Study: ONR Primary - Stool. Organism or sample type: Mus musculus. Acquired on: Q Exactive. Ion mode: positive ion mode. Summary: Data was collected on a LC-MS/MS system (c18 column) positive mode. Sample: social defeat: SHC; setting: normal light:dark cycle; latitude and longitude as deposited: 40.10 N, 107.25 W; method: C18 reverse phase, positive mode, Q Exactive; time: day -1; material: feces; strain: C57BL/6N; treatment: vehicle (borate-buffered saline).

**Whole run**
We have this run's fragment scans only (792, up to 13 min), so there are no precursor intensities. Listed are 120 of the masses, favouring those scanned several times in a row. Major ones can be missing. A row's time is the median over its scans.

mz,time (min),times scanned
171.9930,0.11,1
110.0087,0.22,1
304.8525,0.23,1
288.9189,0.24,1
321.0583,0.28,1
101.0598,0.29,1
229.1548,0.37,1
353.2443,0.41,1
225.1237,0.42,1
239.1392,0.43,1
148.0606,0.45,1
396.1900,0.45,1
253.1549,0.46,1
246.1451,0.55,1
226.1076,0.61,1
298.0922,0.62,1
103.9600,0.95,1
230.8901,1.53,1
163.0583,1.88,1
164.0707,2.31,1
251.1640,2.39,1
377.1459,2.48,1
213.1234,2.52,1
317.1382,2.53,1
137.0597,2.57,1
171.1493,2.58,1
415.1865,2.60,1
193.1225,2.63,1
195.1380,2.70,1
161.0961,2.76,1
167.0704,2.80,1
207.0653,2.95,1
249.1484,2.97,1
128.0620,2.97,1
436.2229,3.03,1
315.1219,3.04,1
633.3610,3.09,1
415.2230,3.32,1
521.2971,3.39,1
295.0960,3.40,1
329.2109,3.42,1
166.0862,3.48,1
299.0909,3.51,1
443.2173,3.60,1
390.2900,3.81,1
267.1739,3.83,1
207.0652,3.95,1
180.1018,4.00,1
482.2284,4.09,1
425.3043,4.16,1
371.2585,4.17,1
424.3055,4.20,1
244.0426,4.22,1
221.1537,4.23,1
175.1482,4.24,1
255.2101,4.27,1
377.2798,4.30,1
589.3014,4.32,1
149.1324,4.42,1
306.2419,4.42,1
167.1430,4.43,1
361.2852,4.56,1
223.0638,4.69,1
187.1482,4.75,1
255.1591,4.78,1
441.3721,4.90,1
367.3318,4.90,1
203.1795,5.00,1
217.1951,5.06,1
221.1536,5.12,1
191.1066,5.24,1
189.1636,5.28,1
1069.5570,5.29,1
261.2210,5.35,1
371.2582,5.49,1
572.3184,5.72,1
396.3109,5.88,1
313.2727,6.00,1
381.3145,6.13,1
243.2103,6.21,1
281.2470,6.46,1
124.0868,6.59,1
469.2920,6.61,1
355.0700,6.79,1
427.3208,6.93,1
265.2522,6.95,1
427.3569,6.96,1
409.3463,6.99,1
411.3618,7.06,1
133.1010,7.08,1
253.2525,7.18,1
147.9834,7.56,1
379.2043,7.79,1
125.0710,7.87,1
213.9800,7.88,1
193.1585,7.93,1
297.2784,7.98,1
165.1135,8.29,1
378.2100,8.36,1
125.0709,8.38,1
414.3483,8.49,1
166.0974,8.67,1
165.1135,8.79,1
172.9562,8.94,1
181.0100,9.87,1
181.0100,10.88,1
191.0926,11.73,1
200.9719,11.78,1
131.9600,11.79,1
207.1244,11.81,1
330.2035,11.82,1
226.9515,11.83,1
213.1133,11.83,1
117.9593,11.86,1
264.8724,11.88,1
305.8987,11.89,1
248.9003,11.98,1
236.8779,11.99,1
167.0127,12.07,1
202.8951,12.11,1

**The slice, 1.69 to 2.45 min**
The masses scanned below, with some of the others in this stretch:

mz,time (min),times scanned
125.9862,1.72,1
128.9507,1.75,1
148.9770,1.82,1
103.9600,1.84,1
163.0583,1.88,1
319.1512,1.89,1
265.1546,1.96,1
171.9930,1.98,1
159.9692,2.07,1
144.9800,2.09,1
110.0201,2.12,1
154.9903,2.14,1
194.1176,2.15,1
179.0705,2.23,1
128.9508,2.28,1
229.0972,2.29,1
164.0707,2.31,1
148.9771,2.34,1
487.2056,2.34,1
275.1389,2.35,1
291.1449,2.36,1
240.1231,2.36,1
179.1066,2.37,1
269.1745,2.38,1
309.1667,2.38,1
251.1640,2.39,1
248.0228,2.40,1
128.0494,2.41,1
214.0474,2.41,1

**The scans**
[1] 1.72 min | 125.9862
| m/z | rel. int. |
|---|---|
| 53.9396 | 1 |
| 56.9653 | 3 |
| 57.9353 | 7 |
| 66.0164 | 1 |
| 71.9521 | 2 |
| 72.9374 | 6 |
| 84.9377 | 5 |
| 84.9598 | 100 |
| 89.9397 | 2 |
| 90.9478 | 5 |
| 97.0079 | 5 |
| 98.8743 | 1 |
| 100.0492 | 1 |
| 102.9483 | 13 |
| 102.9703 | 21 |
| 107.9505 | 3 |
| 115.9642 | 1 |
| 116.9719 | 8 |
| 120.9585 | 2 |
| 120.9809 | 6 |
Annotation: Reads as inorganic or metal-containing ion.

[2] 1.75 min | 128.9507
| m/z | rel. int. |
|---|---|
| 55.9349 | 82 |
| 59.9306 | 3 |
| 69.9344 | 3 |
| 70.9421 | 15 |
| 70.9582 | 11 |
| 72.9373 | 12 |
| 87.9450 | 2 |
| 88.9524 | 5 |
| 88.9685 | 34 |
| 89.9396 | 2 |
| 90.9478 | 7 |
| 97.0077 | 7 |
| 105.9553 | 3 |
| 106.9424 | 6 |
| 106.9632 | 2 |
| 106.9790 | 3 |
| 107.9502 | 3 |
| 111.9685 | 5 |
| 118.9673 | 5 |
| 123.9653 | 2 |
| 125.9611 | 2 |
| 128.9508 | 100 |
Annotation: Reads as inorganic or metal-containing ion.

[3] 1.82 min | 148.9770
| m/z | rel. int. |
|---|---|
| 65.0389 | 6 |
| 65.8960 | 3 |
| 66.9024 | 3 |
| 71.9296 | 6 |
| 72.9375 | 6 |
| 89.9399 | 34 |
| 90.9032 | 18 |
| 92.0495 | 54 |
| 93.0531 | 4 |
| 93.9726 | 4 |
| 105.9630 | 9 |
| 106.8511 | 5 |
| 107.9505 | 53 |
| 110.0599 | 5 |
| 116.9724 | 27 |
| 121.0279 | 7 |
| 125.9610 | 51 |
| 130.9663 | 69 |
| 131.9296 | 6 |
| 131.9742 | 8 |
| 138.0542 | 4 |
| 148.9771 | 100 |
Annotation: Reads as inorganic or metal-containing ion.

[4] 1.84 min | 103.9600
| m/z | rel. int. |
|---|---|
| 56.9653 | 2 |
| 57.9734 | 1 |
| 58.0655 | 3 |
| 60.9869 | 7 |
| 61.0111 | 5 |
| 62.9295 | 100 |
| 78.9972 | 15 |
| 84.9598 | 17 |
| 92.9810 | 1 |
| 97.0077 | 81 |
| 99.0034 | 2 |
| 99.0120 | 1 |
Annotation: Reads as inorganic or metal-containing ion.

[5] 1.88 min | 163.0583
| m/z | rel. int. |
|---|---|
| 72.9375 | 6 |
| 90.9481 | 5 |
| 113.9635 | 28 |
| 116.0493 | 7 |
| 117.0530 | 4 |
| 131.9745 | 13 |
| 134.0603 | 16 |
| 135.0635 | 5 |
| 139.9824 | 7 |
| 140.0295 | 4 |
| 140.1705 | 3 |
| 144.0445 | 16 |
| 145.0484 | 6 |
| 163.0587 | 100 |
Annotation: Composition C9H8NO2+; not identified further. The selected precursor is its M+1 isotope peak.

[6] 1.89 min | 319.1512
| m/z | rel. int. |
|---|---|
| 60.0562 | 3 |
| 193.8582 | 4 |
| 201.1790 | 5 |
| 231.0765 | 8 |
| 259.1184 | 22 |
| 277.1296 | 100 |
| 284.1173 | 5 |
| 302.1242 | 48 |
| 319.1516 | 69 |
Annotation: Best ion formula, uncertain: C14H19N6O3+.
Fragment ions: m/z 319.1516 precursor | m/z 302.1242 C14H16N5O3+ loss of NH3 | m/z 277.1296 C13H17N4O3+ loss of CH2N2 | m/z 259.1184 C13H15N4O2+ loss of CH4N2O | m/z 231.0765 C12H11N2O3+ loss of C2H8N4

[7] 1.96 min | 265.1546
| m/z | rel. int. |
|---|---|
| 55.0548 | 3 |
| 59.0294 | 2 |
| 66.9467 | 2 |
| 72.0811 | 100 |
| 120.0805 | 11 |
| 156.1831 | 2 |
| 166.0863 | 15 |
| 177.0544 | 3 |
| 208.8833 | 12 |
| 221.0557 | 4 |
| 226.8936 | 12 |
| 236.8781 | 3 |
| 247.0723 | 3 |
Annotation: Likely Valylphenylalanine, CC(C)C(N)C(=O)NC(Cc1ccccc1)C(=O)O or a close isomer (C14H20N2O3, [M+H]+).
Fragment ions: m/z 166.0863 C9H12NO2+ loss of C5H9NO | m/z 120.0805 C8H10N+ | m/z 72.0811 C4H10N+

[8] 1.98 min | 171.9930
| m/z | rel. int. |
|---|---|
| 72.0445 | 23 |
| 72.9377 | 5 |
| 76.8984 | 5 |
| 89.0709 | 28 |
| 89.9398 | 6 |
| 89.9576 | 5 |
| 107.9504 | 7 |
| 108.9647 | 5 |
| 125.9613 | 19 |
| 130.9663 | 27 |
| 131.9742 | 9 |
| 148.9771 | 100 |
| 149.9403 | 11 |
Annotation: Reads as inorganic or metal-containing ion.

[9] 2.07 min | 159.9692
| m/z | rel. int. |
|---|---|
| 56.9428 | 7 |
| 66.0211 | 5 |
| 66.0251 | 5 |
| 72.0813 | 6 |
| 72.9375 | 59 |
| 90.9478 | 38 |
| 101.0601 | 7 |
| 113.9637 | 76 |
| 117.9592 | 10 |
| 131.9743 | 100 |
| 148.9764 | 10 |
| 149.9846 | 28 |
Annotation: Reads as inorganic or metal-containing ion.

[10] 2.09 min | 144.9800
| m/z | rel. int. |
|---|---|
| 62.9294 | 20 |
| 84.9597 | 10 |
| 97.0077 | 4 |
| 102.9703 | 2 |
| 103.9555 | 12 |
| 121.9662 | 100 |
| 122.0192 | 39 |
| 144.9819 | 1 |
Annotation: Reads as inorganic or metal-containing ion.

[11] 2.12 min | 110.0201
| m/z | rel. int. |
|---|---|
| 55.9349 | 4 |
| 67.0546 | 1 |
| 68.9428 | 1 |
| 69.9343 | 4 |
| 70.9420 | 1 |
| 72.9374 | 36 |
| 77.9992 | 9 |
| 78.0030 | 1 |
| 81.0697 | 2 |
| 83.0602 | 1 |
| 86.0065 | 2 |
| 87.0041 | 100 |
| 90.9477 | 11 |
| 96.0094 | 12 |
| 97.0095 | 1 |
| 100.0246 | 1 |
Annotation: Reads as inorganic or metal-containing ion. This scan alone may not settle the call.

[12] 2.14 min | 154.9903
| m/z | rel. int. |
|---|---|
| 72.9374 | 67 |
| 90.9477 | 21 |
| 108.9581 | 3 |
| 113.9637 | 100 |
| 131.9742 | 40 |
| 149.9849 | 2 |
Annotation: Reads as inorganic or metal-containing ion.

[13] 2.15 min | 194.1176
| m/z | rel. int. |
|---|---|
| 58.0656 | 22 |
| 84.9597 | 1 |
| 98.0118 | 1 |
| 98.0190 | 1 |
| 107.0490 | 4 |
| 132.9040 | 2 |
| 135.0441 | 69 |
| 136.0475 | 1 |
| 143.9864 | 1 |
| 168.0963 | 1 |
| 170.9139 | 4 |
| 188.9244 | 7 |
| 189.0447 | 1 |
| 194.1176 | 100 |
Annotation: [M]+ of C11H16NO2; best candidate, uncertain: (4-carboxyphenyl)methyl-trimethylazanium, C[N+](C)(C)Cc1ccc(C(=O)O)cc1.
Fragment ions: m/z 194.1176 precursor | m/z 135.0441 C8H7O2+ loss of C3H9N | m/z 107.0490 C7H7O+ loss of C4H9NO | m/z 58.0656 C3H8N+
Ranked candidates for C11H16NO2 [M]+: 57% (4-carboxyphenyl)methyl-trimethylazanium, C[N+](C)(C)Cc1ccc(C(=O)O)cc1 | 6% (3-carboxyphenyl)methyl-trimethylazanium, C[N+](C)(C)Cc1cccc(C(=O)O)c1 | 37% none of these

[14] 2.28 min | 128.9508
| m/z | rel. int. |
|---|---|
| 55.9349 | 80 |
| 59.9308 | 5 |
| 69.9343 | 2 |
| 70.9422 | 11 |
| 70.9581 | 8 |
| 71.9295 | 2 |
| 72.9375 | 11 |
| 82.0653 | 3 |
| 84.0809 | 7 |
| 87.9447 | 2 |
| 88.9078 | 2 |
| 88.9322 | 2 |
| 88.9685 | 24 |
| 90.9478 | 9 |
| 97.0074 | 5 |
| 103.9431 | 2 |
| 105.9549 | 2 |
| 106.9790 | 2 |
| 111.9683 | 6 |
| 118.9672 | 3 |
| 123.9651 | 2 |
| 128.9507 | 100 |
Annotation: Reads as inorganic or metal-containing ion.

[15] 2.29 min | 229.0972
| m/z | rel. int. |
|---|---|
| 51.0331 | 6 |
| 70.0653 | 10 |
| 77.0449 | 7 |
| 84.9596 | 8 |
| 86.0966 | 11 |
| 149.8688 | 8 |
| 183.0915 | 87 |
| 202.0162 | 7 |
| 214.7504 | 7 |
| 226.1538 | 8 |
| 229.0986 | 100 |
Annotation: Ion C13H13N2O2+, likely [M+H]+ of C13H12N2O2; structure open. This scan alone may not settle the call.
Fragment ions: m/z 229.0986 precursor | m/z 183.0915 C12H11N2+ loss of CH2O2 | m/z 70.0653 C4H8N+

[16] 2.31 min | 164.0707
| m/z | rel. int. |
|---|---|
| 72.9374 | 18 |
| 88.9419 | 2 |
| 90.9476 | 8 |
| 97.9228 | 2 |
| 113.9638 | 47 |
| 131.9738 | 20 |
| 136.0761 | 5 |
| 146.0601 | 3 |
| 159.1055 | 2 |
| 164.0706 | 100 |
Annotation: Best ion formula, uncertain: C9H10NO2+. This ion alone may not settle the call.

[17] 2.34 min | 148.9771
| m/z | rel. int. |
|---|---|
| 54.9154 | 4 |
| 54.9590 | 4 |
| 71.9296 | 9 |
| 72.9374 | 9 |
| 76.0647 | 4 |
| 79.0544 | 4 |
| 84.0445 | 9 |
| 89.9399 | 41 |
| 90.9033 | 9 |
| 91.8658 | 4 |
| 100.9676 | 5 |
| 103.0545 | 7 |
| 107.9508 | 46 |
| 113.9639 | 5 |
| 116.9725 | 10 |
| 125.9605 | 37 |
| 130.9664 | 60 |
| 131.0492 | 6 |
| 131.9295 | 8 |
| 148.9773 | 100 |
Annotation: Reads as inorganic or metal-containing ion.

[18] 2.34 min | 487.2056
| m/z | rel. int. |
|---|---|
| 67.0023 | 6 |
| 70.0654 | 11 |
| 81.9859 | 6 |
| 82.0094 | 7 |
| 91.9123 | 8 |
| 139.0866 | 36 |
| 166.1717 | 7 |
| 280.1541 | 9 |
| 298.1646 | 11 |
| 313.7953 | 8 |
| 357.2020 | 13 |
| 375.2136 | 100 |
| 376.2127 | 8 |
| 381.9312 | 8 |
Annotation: By mass alone: 139.0866 C7H11N2O+, 70.0654 C4H8N+. Formula: undetermined. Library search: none.

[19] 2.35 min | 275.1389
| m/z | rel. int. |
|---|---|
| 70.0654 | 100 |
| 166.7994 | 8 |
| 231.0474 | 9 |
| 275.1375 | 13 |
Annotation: Ion C15H19N2O3+, likely [M+H]+ of C15H18N2O3; structure open.
Fragment ions: m/z 275.1375 precursor | m/z 70.0654 C4H8N+

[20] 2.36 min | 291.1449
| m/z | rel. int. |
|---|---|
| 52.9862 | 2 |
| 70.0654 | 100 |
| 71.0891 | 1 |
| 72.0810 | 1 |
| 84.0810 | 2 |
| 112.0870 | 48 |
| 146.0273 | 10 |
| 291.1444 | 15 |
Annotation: Best ion formula, uncertain: C14H19N4O3+. This scan alone may not settle the call.
Fragment ions: m/z 291.1444 precursor | m/z 112.0870 C5H10N3+ | m/z 70.0654 C4H8N+

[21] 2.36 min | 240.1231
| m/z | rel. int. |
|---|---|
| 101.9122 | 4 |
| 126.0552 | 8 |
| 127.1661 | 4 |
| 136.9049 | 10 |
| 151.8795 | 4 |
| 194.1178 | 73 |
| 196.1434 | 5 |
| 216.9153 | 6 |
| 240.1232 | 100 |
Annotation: Ion C12H18NO4+, likely [M+H]+ of C12H17NO4; structure open.
Fragment ions: m/z 240.1232 precursor | m/z 194.1178 C11H16NO2+ loss of CH2O2 | m/z 126.0552 C6H8NO2+
Ranked candidates for C12H17NO4 [M+H]+: 28% CCC(C(=O)O)N1C(=O)C2CCCCC2C1=O | 72% none of these

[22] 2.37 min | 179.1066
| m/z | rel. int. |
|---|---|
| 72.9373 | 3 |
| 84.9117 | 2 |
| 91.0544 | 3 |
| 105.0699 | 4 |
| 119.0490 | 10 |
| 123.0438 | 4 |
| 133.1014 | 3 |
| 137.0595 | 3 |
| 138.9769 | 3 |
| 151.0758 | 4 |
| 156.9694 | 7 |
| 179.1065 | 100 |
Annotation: Ion C11H15O2+, likely [M+H]+ of C11H14O2; structure open.
Fragment ions: m/z 179.1065 precursor | m/z 151.0758 C9H11O2+ loss of C2H4 | m/z 137.0595 C8H9O2+ loss of C3H6 | m/z 133.1014 C10H13+ loss of CH2O2 | m/z 123.0438 C7H7O2+ loss of C4H8 | m/z 119.0490 C8H7O+ loss of C3H8O | m/z 105.0699 C8H9+ loss of C3H6O2 | m/z 91.0544 C7H7+ loss of C4H8O2
Ranked candidates for C11H14O2 [M+H]+: 22% C=CCc1ccc(OC)cc1OC | 4% Dmbc formate, CC(C)(Cc1ccccc1)OC=O | 74% none of these

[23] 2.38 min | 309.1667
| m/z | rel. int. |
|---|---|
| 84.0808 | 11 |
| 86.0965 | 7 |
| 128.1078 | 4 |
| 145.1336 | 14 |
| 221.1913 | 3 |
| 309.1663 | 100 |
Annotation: By mass alone: 145.1336 C7H17N2O+, 86.0965 C5H12N+, 84.0808 C5H10N+. Possible markers: 86.0965 (leucine or isoleucine immonium), 84.0808 (lysine or pipecolate immonium). Ranked ion formulas (unconfirmed): C13H21N6O3+ 0.09. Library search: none.

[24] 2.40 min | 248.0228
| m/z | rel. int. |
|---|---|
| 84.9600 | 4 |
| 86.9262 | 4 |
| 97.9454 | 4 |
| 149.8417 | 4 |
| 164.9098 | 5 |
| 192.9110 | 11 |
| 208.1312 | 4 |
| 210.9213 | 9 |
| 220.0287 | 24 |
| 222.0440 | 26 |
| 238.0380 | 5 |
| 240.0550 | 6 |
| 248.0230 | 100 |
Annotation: Reads as metal adduct ion.

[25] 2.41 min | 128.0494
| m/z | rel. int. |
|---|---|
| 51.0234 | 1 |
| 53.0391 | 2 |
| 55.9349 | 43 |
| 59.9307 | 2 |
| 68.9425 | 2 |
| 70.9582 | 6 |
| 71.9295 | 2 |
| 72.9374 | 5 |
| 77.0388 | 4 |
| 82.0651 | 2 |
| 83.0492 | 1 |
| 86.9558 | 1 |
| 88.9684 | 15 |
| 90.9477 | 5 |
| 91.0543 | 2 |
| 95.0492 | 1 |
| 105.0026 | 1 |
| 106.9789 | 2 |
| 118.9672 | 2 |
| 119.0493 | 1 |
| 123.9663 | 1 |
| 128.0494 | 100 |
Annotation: Best ion formula, uncertain: C9H6N+. This ion alone may not settle the call.

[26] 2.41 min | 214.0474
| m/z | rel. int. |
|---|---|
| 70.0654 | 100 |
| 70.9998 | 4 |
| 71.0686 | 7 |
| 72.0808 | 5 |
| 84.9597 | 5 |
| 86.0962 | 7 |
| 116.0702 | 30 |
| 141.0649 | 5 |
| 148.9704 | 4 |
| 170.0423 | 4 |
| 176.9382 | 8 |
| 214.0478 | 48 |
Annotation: Best ion formula, uncertain: C10H9NNaO3+. This ion alone may not settle the call.

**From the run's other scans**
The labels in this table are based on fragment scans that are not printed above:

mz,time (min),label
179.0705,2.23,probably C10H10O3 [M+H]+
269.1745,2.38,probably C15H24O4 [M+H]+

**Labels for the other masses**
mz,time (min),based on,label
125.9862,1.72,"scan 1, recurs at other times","probably an inorganic or metal-containing ion (perhaps background, or a peak's tail)"
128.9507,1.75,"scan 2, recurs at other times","probably an inorganic or metal-containing ion (perhaps background, or a peak's tail)"
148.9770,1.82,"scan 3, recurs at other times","probably an inorganic or metal-containing ion (perhaps background, or a peak's tail)"
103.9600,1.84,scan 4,probably an inorganic or metal-containing ion
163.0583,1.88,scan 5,perhaps an isotope peak of C9H8NO2+
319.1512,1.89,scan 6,tentatively C14H19N6O3+
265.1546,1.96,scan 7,"likely Valylphenylalanine or an isomer, C14H20N2O3 [M+H]+"
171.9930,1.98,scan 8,probably an inorganic or metal-containing ion
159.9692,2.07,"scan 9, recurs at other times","probably an inorganic or metal-containing ion (perhaps background, or a peak's tail)"
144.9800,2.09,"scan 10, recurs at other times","probably an inorganic or metal-containing ion (perhaps background, or a peak's tail)"
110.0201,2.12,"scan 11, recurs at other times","probably an inorganic or metal-containing ion (perhaps background, or a peak's tail)"
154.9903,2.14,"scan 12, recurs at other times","probably an inorganic or metal-containing ion (perhaps background, or a peak's tail)"
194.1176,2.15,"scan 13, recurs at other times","tentatively (4-carboxyphenyl)methyl-trimethylazanium, C11H16NO2 [M]+, usually a lab contaminant (perhaps background, or a peak's tail)"
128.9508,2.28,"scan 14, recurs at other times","probably an inorganic or metal-containing ion (perhaps background, or a peak's tail)"
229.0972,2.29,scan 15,probably C13H12N2O2 [M+H]+
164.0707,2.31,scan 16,tentatively C9H10NO2+
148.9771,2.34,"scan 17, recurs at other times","probably an inorganic or metal-containing ion (perhaps background, or a peak's tail)"
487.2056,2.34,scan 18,unknown
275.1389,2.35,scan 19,probably C15H18N2O3 [M+H]+
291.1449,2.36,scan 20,tentatively C14H19N4O3+
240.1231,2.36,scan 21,probably C12H17NO4 [M+H]+
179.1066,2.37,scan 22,probably C11H14O2 [M+H]+
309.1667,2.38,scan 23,unknown
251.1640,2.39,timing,probably [M+H-H2O]+ of the molecule that gives 269.1745 (C15H24O4)
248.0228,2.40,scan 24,probably a metal adduct ion
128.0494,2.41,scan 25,tentatively C9H6N+
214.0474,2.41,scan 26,tentatively C10H9NNaO3+

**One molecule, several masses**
- At 2.38 min, 2 masses probably come from one molecule, C15H24O4: 269.1745 [M+H]+ and 251.1640 [M+H-H2O]+.